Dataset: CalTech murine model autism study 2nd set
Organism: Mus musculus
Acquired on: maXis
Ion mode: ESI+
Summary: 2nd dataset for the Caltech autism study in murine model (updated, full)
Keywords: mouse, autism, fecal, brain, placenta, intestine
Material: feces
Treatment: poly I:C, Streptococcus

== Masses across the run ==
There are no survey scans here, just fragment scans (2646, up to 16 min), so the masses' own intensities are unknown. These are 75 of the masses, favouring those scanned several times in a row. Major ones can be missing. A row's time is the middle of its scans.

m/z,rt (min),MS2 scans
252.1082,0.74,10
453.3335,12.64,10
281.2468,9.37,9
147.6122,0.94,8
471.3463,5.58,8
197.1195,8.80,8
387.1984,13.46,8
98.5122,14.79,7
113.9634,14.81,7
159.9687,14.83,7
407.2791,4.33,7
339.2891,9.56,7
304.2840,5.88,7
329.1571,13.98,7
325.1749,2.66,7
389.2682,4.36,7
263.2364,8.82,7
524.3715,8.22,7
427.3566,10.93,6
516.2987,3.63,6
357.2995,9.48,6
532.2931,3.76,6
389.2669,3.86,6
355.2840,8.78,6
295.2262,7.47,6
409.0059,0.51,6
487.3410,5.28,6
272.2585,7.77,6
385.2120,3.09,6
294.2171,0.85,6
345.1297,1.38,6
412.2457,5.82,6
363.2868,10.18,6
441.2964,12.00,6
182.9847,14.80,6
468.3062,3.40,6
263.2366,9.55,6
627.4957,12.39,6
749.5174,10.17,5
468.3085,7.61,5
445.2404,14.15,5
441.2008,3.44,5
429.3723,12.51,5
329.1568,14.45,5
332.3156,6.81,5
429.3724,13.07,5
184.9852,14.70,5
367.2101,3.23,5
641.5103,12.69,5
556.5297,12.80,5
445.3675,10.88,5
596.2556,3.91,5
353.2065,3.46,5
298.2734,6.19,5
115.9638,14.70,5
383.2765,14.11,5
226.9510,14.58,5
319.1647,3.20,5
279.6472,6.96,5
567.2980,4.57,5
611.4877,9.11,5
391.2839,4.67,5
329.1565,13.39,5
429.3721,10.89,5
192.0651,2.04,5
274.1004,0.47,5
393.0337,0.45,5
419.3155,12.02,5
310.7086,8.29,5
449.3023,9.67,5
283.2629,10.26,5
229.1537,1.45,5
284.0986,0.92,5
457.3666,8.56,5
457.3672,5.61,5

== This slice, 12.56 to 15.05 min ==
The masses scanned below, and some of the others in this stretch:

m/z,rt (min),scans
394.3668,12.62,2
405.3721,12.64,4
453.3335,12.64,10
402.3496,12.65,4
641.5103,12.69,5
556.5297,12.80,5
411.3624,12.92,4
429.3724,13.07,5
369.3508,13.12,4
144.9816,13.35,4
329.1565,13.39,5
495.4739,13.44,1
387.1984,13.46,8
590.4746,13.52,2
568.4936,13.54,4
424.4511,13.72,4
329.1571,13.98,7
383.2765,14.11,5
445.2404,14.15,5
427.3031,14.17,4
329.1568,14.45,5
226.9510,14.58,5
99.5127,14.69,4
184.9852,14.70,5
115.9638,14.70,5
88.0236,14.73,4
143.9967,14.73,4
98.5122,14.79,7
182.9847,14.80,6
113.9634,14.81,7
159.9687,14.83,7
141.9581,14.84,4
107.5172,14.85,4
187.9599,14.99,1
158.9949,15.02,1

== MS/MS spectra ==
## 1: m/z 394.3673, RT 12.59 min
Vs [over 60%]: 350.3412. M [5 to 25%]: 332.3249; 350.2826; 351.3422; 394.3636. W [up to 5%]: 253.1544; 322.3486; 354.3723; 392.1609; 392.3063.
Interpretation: Ion formula probably C25H48NO2+.
Peak formulas, by exact mass:
- 394.3636 = precursor
- 350.3412 = C23H44NO+ (loss of C2H4O)

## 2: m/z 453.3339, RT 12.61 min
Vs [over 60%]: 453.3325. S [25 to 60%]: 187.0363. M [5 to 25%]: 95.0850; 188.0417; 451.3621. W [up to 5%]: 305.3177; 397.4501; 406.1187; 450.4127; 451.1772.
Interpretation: By mass alone: 95.0850 C7H11+. Formula: undetermined. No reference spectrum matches.

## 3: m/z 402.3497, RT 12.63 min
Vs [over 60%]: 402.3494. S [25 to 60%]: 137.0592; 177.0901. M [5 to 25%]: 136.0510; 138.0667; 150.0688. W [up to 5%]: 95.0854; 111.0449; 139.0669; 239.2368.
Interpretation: By mass alone: 95.0854 C7H11+. Formula: undetermined. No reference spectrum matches.

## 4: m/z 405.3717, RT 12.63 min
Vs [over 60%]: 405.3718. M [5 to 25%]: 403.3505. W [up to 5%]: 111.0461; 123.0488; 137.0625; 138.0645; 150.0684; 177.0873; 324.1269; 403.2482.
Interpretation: Ion formula probably C27H49O2+. This scan alone may not settle the call.

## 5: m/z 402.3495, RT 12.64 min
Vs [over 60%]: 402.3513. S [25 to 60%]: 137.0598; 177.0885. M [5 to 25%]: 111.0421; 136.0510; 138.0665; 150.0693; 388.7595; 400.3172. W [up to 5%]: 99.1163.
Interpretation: By mass alone: 137.0598 C8H9O2+, 99.1163 C7H15+. Formula: undetermined. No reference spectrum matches.

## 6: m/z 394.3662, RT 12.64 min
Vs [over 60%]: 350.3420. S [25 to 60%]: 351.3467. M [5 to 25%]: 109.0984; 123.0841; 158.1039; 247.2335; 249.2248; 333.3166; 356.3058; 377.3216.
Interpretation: Ion formula probably C25H48NO2+. This scan alone may not settle the call.
Peak formulas, by exact mass:
- 350.3420 = C23H44NO+ (loss of C2H4O)

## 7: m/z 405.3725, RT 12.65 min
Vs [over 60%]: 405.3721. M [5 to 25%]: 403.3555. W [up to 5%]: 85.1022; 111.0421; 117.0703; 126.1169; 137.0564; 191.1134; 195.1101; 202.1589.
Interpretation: Ion formula probably C27H49O2+. This scan alone may not settle the call.

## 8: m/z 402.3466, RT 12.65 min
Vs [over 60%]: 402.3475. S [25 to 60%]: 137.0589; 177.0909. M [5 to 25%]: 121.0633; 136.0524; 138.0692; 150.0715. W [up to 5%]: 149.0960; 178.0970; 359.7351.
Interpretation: By mass alone: 149.0960 C10H13O+. Formula: undetermined. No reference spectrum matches.

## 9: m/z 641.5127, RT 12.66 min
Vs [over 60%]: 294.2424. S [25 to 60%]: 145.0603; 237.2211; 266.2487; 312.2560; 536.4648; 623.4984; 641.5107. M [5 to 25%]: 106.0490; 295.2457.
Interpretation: Likely formula C36H68N2O7 ([M+H]+, ion C36H69N2O7+). Class: Carboxylic acids and derivatives.
Structure candidates for C36H68N2O7 [M+H]+, most likely first:
- 14% Topostin D (D640), CCCCCCCCCCCCCC(CC(=O)NCC(=O)NC(CO)C(=O)O)OC(=O)CCCCCCCCCCCC(C)C
- 14% CC(C)CCCCCCCCCCCC(=O)OC(CCCCCCCCCCC(C)C)CC(=O)NCC(=O)NC(CO)C(=O)O
- 4% NAGlySer 15:0/16:0, CCCCCCCCCCCCCCC(=O)OC(CCCCCCCC)CCCCCCC(=O)NCC(=O)NC(CO)C(=O)O
- 68% something else
Peak formulas, by exact mass:
- 641.5107 = precursor
- 623.4984 = C36H67N2O6+ (loss of H2O)
- 536.4648 = C33H62NO4+ (loss of C3H7NO3)
- 312.2560 = C21H32N2+•
- 294.2424 = C18H32NO2+
- 237.2211 = C16H29O+
- 145.0603 = C5H9N2O3+
- 106.0490 = C3H8NO3+

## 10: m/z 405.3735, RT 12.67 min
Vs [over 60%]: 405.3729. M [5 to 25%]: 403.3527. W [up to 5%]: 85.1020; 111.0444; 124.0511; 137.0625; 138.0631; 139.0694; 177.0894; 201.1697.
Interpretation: Ion formula probably C27H49O2+. This scan alone may not settle the call.

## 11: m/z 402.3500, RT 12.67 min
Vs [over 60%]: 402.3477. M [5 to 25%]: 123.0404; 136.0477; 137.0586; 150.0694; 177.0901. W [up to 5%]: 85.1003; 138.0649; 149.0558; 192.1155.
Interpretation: Formula: undetermined. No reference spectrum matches.

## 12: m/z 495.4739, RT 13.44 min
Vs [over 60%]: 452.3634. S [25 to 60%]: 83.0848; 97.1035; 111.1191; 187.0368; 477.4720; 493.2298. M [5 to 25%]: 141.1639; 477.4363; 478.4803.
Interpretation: By mass alone: 141.1639 C10H21+, 83.0848 C6H11+. Formula: undetermined. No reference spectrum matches.

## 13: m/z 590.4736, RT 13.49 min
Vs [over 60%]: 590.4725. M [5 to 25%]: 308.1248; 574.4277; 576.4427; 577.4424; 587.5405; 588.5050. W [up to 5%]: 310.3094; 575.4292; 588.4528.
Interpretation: The ion is C34H65NNaO5+. Another ion of the same compound would help confirm this.

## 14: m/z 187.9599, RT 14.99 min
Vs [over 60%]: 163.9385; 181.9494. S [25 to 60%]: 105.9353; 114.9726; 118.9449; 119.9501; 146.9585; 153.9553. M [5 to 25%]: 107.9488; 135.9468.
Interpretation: Reads as inorganic or metal-containing ion.

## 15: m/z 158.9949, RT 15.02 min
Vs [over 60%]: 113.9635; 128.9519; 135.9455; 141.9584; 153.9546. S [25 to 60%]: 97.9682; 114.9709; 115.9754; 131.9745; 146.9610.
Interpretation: Reads as inorganic or metal-containing ion.

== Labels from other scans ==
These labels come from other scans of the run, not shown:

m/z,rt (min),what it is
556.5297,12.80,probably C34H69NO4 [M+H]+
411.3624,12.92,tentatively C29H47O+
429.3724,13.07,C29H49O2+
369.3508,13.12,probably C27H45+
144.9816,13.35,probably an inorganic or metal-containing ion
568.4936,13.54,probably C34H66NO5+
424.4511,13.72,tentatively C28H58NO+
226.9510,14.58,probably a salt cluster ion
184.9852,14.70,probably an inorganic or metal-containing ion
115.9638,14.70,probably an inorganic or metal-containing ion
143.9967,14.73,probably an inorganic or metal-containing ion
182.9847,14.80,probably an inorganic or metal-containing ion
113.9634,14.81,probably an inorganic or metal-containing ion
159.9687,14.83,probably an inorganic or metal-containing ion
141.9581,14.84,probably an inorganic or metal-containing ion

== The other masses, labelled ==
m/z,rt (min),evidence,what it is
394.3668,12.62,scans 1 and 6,tentatively C25H48NO2+
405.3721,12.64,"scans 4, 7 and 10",tentatively C27H49O2+
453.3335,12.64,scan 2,no label
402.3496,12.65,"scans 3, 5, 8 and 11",no label
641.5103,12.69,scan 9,probably C36H68N2O7 [M+H]+
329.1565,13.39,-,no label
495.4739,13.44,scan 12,no label
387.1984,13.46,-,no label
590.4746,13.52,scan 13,probably C34H65NNaO5+
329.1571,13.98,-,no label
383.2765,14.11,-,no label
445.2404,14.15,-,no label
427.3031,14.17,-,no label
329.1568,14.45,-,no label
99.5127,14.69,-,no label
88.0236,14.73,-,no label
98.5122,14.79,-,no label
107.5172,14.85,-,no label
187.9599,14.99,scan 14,probably an inorganic or metal-containing ion
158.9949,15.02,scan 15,probably an inorganic or metal-containing ion